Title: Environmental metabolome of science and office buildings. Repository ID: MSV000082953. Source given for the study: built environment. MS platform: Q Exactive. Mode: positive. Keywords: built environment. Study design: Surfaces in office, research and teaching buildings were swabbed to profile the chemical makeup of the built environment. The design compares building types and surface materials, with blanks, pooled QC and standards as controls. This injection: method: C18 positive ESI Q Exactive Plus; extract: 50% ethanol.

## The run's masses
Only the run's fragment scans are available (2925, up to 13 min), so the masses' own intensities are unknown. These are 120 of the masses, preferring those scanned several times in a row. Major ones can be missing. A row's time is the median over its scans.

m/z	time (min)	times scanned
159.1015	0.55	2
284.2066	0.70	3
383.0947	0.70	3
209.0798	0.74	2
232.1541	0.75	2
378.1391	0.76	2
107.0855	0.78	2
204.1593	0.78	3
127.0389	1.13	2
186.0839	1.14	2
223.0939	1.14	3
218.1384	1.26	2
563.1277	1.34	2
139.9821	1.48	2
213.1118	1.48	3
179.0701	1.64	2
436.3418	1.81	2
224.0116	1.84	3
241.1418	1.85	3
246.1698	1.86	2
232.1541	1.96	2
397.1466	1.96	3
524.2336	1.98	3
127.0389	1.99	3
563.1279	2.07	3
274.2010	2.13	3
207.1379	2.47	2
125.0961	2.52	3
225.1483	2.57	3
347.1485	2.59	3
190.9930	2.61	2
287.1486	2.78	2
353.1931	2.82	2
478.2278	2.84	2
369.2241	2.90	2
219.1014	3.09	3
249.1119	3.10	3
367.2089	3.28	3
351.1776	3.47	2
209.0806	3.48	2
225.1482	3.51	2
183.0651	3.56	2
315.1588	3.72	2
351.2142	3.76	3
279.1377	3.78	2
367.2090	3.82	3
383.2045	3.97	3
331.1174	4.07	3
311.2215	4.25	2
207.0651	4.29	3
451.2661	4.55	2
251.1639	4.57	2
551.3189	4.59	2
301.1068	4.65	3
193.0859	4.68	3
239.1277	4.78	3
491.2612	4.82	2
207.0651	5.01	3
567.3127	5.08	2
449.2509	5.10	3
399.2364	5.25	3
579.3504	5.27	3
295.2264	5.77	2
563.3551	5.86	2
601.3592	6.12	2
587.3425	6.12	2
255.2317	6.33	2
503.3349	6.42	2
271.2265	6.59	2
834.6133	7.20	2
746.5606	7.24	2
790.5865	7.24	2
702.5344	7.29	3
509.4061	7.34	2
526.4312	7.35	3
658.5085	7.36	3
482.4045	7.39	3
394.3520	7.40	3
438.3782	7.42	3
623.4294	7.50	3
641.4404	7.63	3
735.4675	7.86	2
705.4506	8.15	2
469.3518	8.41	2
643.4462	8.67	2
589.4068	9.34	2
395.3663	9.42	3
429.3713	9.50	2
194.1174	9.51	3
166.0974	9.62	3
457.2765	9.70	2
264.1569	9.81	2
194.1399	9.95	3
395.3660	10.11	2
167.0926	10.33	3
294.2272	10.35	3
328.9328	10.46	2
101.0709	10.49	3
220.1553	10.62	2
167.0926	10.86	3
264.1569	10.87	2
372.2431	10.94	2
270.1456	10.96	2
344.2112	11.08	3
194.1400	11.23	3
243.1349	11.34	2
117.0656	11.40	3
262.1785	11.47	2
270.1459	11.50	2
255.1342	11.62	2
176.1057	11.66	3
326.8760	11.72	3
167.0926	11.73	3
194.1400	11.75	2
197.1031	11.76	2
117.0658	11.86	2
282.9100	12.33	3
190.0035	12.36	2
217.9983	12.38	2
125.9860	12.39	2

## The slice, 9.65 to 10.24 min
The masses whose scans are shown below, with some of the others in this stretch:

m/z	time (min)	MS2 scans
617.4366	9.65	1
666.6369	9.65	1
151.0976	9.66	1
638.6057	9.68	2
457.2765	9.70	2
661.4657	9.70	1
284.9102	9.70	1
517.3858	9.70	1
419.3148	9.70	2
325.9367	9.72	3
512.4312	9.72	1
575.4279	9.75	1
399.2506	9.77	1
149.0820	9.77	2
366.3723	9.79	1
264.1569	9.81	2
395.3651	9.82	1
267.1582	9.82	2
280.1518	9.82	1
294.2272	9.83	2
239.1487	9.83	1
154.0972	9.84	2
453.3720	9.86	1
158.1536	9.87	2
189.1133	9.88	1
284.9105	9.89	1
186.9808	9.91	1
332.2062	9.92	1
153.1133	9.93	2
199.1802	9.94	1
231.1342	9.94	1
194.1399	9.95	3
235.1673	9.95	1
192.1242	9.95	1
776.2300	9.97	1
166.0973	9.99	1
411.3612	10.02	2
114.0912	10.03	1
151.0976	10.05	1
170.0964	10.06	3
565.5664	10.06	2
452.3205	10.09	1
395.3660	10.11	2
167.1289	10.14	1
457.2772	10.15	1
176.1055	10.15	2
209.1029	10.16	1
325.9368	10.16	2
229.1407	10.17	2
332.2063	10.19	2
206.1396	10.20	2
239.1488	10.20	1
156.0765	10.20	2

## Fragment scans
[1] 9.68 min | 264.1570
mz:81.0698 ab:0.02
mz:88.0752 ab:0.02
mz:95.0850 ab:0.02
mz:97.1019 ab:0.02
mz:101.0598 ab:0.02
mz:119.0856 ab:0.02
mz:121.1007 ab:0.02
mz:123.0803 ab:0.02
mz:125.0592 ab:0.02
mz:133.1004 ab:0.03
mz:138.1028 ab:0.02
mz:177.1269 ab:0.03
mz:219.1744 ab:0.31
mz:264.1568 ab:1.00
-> By mass alone: 123.0803 C8H11O+, 101.0598 C5H9O2+, 95.0850 C7H11+, 88.0752 C4H10NO+, 81.0698 C6H9+.

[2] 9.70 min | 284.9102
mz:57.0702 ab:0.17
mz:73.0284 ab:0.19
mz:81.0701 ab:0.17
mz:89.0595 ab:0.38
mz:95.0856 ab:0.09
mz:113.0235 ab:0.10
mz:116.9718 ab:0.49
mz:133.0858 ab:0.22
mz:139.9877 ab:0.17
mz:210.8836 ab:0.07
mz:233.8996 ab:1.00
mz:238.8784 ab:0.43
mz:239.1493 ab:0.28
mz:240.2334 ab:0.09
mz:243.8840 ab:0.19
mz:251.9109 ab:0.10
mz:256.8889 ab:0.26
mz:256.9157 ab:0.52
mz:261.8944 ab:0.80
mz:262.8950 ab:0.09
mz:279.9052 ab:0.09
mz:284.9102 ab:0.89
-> Reads as inorganic or metal-containing ion. Confidence 0.80.

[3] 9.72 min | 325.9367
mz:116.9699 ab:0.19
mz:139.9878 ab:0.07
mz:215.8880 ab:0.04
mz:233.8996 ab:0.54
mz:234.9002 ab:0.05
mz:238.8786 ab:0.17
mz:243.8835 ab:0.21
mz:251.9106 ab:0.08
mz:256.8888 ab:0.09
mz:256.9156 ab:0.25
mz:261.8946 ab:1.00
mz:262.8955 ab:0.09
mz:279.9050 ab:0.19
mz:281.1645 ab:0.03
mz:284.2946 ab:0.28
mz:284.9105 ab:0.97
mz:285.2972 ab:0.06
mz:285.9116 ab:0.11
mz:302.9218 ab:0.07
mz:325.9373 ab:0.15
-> Reads as inorganic or metal-containing ion. Confidence 0.80.

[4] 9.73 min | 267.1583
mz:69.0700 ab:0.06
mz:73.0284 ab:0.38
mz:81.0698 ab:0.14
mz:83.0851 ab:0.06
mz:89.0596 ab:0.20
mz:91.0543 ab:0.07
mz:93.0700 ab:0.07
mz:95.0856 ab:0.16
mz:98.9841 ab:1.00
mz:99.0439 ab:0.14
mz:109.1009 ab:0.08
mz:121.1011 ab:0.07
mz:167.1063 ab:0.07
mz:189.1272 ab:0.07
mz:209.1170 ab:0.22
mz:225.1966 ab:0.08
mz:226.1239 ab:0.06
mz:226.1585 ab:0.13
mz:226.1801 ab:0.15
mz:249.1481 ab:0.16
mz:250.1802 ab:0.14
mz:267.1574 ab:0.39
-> Precursor loses H2O to 249.1481. By mass alone: 99.0439 C5H7O2+, 95.0856 C7H11+, 89.0596 C4H9O2+, 81.0698 C6H9+, 73.0284 C3H5O2+. Possible markers: 89.0596 (polyethylene glycol unit).

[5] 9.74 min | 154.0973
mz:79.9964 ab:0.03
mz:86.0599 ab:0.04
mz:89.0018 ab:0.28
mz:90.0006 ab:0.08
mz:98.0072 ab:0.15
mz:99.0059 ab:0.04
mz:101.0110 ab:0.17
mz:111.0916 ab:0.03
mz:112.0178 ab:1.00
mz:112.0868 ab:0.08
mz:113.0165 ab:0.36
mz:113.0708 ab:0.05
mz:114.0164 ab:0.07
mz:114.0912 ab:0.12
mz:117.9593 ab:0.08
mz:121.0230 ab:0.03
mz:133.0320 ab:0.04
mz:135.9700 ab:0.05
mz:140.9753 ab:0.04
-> Ion C7H12N3O+, likely [M+H]+ of C7H11N3O; structure open. Much of the strong signal is not assigned to this ion.

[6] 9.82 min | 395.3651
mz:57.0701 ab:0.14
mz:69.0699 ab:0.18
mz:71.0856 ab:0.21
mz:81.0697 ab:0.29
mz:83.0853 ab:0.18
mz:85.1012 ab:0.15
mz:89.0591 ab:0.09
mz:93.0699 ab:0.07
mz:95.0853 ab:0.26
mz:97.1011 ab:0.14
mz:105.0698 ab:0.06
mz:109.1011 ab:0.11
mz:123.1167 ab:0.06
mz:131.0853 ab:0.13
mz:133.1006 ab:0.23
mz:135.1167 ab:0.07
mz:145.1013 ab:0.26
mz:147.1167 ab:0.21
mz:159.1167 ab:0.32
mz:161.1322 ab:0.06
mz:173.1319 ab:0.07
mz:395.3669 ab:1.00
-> Fragments: 159.1167 C12H15+, 147.1167 C11H15+, 145.1013 C11H13+, 133.1006 C10H13+, 95.0853 C7H11+, 81.0697 C6H9+. Ion C29H47+, likely [M+H-2H2O]+ of C29H50O2; structure open. Confidence 0.85. Likely class: Steroids and steroid derivatives.

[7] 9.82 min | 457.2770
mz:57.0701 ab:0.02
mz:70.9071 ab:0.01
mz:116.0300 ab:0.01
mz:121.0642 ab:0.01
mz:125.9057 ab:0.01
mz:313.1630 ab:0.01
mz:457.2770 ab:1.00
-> [M+Na]+ of C22H42O8, probably Bis[2-(2-butoxyethoxy)ethyl] hexandioate, CCCCOCCOCCOC(=O)CCCCC(=O)OCCOCCOCCCC.

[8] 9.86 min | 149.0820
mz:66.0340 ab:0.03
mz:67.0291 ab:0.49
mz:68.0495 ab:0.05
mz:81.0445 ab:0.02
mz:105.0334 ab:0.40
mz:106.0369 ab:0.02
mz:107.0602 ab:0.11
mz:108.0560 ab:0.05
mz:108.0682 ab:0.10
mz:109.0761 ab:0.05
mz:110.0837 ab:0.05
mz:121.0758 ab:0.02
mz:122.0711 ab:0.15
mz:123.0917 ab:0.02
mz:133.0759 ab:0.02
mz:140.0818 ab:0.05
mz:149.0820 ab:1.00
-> Ion C7H9N4+, likely [M+H]+ of C7H8N4; structure open. Confidence 0.80.
Ranked candidates for C7H8N4 [M+H]+:
  9% (4,6-Dimethylpyrimidin-2-yl)cyanamide, Cc1cc(C)nc(NC#N)n1
  9% (2,6-dimethylpyrimidin-4-yl)cyanamide, Cc1cc(NC#N)nc(C)n1
  6% 5,7-dimethyl-[1,2,4]triazolo[1,5-a]pyrimidine, Cc1cc(C)n2ncnc2n1
  76% none of these

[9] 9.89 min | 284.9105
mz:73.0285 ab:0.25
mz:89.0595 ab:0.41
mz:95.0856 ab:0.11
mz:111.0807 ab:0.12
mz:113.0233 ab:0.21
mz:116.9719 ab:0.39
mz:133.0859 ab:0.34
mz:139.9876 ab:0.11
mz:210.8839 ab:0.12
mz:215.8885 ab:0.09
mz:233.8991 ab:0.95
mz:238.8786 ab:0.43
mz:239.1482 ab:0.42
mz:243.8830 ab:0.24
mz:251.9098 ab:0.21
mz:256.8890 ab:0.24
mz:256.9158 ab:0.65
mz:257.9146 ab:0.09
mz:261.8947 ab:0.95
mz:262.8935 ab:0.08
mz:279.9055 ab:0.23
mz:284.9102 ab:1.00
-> Reads as inorganic or metal-containing ion. Confidence 0.80.

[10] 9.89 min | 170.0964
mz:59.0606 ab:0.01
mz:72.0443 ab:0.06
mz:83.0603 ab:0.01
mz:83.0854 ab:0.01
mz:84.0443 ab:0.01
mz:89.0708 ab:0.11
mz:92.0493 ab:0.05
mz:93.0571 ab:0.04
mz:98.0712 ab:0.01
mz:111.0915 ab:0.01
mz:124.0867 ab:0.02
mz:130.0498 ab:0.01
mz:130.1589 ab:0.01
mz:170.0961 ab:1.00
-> Best ion formula, uncertain: C12H12N+. Possibly formed in the source.

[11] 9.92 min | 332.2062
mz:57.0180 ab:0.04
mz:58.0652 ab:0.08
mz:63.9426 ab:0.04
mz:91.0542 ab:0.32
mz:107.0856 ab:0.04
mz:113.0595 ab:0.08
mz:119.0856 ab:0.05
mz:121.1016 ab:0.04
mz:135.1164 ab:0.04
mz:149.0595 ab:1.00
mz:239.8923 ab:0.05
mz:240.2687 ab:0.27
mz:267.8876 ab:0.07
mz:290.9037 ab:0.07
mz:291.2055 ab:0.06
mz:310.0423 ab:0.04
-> Best ion formula, uncertain: C16H30NO6+. The call may need more than this one scan. Confidence 0.72.

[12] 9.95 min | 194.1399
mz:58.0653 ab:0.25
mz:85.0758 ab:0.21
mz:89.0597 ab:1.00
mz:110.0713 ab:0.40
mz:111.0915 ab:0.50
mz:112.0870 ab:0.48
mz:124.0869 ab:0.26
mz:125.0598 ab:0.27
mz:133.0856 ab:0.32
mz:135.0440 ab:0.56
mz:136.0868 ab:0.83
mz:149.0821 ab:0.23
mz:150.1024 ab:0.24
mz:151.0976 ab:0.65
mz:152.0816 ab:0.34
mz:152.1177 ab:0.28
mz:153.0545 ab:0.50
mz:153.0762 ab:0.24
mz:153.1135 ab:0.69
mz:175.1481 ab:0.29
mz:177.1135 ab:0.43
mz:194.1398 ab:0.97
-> Best ion formula, uncertain: C9H16N5+. Confidence 0.81.

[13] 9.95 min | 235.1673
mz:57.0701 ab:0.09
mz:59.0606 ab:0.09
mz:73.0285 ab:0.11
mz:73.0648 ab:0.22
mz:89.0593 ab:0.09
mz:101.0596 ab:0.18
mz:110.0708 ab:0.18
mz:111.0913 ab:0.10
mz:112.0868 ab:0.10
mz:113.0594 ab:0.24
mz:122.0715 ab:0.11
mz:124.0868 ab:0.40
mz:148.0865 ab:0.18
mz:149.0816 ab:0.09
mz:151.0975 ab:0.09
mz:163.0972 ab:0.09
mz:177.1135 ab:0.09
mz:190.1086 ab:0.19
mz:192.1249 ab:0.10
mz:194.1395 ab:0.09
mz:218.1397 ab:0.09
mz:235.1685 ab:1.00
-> Precursor loses NH3 to 218.1397, C2H7N to 190.1086. By mass alone: 148.0865 C8H10N3+, 124.0868 C6H10N3+, 113.0594 C6H9O2+, 101.0596 C5H9O2+, 73.0648 C4H9O+.

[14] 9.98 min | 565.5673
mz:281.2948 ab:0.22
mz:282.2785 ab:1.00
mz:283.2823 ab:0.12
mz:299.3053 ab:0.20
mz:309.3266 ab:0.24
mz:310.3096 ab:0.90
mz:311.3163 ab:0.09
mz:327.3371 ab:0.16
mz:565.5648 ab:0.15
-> [M+H]+ of C36H72N2O2; probably N-[2-(hexadecanoylamino)ethyl]octadecanamide, CCCCCCCCCCCCCCCCCC(=O)NCCNC(=O)CCCCCCCCCCCCCCC or a near isomer. Confidence 0.73. Likely class: Fatty Acyls.

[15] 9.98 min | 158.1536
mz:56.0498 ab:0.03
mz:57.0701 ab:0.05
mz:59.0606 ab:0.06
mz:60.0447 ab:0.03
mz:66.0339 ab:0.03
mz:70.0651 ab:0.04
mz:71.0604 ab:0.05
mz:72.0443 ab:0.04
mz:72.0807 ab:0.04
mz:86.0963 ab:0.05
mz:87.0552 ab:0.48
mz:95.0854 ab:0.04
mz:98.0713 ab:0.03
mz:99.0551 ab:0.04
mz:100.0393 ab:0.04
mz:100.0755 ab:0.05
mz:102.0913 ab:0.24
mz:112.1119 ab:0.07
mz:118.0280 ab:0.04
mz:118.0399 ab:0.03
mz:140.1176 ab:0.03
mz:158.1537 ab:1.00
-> Ion C9H20NO+, likely [M+H]+ of C9H19NO; structure open.

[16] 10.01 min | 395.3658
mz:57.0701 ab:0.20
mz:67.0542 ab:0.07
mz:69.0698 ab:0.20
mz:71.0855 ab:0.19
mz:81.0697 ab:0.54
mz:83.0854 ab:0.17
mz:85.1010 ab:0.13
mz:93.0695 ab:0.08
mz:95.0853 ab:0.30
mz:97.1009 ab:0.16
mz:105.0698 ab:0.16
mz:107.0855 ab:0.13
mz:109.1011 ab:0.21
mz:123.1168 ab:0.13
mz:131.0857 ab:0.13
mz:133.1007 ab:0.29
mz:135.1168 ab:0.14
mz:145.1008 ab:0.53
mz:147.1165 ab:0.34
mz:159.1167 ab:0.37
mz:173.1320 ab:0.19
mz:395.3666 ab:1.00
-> Ion C29H47+, likely [M+H-2H2O]+ of C29H50O2; structure open. Confidence 0.86. Likely class: Steroids and steroid derivatives.

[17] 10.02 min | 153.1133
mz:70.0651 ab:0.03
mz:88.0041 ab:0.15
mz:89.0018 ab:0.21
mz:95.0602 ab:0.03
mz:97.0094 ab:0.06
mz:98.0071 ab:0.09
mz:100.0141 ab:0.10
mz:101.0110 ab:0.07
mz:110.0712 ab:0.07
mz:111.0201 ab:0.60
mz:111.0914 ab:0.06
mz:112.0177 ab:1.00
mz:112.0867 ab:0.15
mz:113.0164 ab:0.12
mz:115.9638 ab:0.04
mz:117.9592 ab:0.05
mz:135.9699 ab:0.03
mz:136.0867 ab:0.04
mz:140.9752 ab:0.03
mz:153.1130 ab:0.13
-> Ion formula C7H13N4+; adduct and structure open. This scan alone may not settle the call. Much of the strong signal is not assigned to this ion.

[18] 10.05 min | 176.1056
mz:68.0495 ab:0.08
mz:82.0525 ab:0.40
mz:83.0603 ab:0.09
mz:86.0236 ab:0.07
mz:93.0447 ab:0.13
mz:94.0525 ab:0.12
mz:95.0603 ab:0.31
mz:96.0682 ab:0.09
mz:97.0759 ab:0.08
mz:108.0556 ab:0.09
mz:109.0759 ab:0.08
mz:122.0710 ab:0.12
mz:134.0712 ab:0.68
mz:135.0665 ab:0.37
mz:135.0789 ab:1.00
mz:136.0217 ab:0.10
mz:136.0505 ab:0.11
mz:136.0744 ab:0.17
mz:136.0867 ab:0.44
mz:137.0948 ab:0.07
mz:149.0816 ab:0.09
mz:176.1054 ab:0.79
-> By mass alone: 149.0816 C7H9N4+, 136.0867 C7H10N3+, 135.0665 C6H7N4+, 134.0712 C7H8N3+, 122.0710 C6H8N3+.

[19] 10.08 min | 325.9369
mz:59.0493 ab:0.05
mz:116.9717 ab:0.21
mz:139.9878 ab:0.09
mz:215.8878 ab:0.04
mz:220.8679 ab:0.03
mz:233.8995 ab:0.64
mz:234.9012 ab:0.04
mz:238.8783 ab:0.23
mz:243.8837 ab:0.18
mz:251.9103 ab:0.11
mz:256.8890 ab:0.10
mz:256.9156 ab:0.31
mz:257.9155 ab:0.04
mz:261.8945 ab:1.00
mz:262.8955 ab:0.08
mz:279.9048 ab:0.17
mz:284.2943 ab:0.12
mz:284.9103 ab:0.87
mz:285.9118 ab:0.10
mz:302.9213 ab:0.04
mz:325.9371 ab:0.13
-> Reads as inorganic or metal-containing ion. Confidence 0.80.

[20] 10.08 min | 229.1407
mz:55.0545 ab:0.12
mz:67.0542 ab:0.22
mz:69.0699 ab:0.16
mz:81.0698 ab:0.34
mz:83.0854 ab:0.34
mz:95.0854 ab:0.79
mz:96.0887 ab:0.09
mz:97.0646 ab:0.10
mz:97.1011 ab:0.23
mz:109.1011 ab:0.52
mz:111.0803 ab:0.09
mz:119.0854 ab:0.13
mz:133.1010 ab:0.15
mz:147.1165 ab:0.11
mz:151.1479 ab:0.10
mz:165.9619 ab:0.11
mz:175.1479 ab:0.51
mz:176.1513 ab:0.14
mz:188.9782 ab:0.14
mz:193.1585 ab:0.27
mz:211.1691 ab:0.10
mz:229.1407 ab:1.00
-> Unknown.

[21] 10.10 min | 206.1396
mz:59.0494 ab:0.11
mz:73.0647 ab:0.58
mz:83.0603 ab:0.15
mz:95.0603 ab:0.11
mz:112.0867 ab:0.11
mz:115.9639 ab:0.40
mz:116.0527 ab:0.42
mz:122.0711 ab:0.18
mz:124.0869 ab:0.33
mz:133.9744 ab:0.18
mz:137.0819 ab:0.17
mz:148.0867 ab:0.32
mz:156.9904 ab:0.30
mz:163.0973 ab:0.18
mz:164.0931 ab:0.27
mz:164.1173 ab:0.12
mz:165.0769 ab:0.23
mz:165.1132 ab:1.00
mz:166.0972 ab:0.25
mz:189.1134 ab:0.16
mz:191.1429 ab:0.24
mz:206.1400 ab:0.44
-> Best ion formula, uncertain: C10H16N5+. This scan alone may not settle the call. Confidence 0.86.

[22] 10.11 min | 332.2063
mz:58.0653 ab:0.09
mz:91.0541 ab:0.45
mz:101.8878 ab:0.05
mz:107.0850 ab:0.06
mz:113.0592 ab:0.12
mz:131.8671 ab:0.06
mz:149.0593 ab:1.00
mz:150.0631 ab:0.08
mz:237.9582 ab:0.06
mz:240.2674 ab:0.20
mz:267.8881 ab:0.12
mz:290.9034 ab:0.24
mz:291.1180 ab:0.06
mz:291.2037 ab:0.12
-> Best ion formula, uncertain: C16H30NO6+. The call may need more than this one scan. Confidence 0.77.

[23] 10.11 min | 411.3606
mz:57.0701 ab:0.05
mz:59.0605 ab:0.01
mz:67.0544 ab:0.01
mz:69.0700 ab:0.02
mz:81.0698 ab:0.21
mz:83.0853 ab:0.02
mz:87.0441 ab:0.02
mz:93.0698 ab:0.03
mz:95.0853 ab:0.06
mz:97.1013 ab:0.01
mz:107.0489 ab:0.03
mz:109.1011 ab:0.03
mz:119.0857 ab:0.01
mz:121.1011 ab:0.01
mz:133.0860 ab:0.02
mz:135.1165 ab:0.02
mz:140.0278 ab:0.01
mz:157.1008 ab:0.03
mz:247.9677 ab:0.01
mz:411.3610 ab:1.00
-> Assigned product ions: 95.0853 C7H11+, 81.0698 C6H9+, 57.0701 C4H9+. Ion C29H47O+, likely [M+H]+ of C29H46O; structure open. Confidence 0.78. Likely class: Steroids and steroid derivatives.
Ranked candidates:
  32% Stigmasta-3,5-dien-7-one, CCC(CCC(C)C1CCC2C3C(=O)C=C4C=CCCC4(C)C3CCC12C)C(C)C as [M+H]+
  6% CCC(CCC(C)C1CCC2C3C(=O)C=C4CC(O)CCC4(C)C3CCC12C)C(C)C as [M+H-H2O]+
  4% Stigmasta-4,6-dien-3-one, CCC(CCC(C)C1CCC2C3C=CC4=CC(=O)CCC4(C)C3CCC12C)C(C)C as [M+H]+
  58% none of these

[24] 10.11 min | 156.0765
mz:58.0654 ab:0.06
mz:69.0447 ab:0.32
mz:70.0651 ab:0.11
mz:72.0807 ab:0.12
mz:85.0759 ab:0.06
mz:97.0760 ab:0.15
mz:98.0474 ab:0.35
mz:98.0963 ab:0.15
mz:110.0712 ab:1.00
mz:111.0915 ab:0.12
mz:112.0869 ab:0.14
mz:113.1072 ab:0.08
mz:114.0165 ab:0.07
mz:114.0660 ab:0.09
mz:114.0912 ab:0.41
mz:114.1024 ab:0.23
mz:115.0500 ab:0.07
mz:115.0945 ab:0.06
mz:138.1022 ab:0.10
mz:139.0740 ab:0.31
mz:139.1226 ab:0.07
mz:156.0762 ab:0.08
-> Assigned ions: 110.0712 C5H8N3+, 69.0447 C3H5N2+. Tentatively histidine, NC(Cc1c[nH]cn1)C(=O)O (C6H9N3O2, [M+H]+). Confidence 0.56.
Ranked candidates for C6H9N3O2 [M+H]+:
  56% histidine, NC(Cc1c[nH]cn1)C(=O)O
  44% none of these

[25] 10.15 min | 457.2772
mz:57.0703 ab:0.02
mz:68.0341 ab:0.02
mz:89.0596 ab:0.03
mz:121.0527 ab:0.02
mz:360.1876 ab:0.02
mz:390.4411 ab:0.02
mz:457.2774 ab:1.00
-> Ion formula C22H42NaO8+; adduct and structure open. Another ion of the same compound would help confirm this.

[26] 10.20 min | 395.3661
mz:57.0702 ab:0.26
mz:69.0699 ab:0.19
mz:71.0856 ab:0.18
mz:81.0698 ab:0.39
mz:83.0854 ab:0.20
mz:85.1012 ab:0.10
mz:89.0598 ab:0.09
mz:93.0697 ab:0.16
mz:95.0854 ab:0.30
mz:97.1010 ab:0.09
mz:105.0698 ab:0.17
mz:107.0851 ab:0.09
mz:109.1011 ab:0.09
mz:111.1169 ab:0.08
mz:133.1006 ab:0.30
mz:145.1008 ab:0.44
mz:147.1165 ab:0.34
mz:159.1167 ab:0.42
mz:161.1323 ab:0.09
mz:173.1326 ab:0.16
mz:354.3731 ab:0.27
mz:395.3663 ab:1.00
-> Ion C29H47+, likely [M+H-2H2O]+ of C29H50O2; structure open. Confidence 0.85. Likely class: Steroids and steroid derivatives.

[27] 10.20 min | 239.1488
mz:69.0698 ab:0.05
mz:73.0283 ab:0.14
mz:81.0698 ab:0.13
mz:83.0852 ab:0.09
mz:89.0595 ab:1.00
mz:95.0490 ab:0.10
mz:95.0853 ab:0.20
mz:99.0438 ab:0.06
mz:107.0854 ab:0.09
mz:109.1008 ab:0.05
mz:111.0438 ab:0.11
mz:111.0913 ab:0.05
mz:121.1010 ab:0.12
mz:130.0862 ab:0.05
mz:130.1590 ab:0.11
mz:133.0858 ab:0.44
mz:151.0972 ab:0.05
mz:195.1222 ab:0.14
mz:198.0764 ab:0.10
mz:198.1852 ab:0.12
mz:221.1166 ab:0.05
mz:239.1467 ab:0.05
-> Fragment formulas: 195.1222 C8H19O5+, 133.0858 C6H13O3+, 95.0853 C7H11+, 89.0595 C4H9O2+, 81.0698 C6H9+, 73.0283 C3H5O2+. Tentatively pentaethylene glycol, OCCOCCOCCOCCOCCO (C10H22O6, [M+H]+). Confidence 0.56.
Ranked candidates for C10H22O6 [M+H]+:
  56% pentaethylene glycol, OCCOCCOCCOCCOCCO
  44% none of these

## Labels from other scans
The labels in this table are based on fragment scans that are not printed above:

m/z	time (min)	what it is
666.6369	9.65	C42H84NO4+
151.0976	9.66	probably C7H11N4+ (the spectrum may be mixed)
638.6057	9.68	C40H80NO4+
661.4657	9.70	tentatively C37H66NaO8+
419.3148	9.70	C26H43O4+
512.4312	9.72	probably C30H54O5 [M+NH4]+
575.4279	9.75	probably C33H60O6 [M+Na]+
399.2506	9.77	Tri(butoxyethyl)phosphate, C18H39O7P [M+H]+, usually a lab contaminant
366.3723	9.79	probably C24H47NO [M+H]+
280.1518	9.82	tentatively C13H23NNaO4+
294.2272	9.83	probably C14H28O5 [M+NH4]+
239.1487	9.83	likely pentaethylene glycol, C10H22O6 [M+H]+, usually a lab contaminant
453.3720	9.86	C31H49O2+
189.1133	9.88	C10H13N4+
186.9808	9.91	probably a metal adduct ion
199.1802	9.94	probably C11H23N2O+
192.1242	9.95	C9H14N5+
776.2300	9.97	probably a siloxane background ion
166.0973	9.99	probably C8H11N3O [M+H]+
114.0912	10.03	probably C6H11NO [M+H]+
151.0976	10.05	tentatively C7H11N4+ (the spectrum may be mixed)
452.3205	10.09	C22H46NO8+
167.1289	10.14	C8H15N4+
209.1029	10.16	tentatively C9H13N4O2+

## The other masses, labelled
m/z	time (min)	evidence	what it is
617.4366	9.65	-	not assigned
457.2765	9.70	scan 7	likely Bis[2-(2-butoxyethoxy)ethyl] hexandioate, C22H42O8 [M+Na]+, usually a lab contaminant
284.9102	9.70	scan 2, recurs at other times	probably an inorganic or metal-containing ion (perhaps background, or a peak's tail)
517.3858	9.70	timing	probably [M+Na]+ of the molecule that gives 512.4312 (C30H54O5)
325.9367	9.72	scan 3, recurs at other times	probably an inorganic or metal-containing ion (perhaps background, or a peak's tail)
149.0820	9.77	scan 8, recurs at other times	probably C7H8N4 [M+H]+ (perhaps background, or a peak's tail)
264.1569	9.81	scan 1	not assigned
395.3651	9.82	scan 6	probably C29H50O2 [M+H-2H2O]+
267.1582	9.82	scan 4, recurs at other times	not assigned (perhaps background, or a peak's tail)
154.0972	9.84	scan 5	probably C7H11N3O [M+H]+ (the spectrum may be mixed)
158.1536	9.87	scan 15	probably C9H19NO [M+H]+
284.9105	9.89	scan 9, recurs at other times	probably an inorganic or metal-containing ion (perhaps background, or a peak's tail)
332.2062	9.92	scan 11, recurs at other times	tentatively C16H30NO6+ (perhaps background, or a peak's tail)
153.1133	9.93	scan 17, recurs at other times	probably C7H13N4+ (the spectrum may be mixed) (perhaps background, or a peak's tail)
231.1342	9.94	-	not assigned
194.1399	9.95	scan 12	tentatively C9H16N5+
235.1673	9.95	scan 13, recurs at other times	not assigned (perhaps background, or a peak's tail)
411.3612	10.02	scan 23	probably C29H46O [M+H]+
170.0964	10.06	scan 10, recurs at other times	tentatively C12H12N+ (perhaps background, or a peak's tail)
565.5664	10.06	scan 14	likely N-[2-(hexadecanoylamino)ethyl]octadecanamide or an isomer, C36H72N2O2 [M+H]+, usually a lab contaminant
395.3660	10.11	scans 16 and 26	probably C29H50O2 [M+H-2H2O]+
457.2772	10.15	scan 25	probably C22H42NaO8+
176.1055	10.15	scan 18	not assigned
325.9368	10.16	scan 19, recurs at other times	probably an inorganic or metal-containing ion (perhaps background, or a peak's tail)
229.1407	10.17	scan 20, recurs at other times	not assigned (perhaps background, or a peak's tail)
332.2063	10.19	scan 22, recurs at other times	tentatively C16H30NO6+ (perhaps background, or a peak's tail)
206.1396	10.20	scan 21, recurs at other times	tentatively C10H16N5+ (perhaps background, or a peak's tail)
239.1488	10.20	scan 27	tentatively pentaethylene glycol, C10H22O6 [M+H]+, usually a lab contaminant
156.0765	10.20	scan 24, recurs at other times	tentatively histidine, C6H9N3O2 [M+H]+ (perhaps background, or a peak's tail)

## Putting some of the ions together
- At 9.72 min, 2 masses probably come from one molecule, C30H54O5: 512.4312 [M+NH4]+ and 517.3858 [M+Na]+.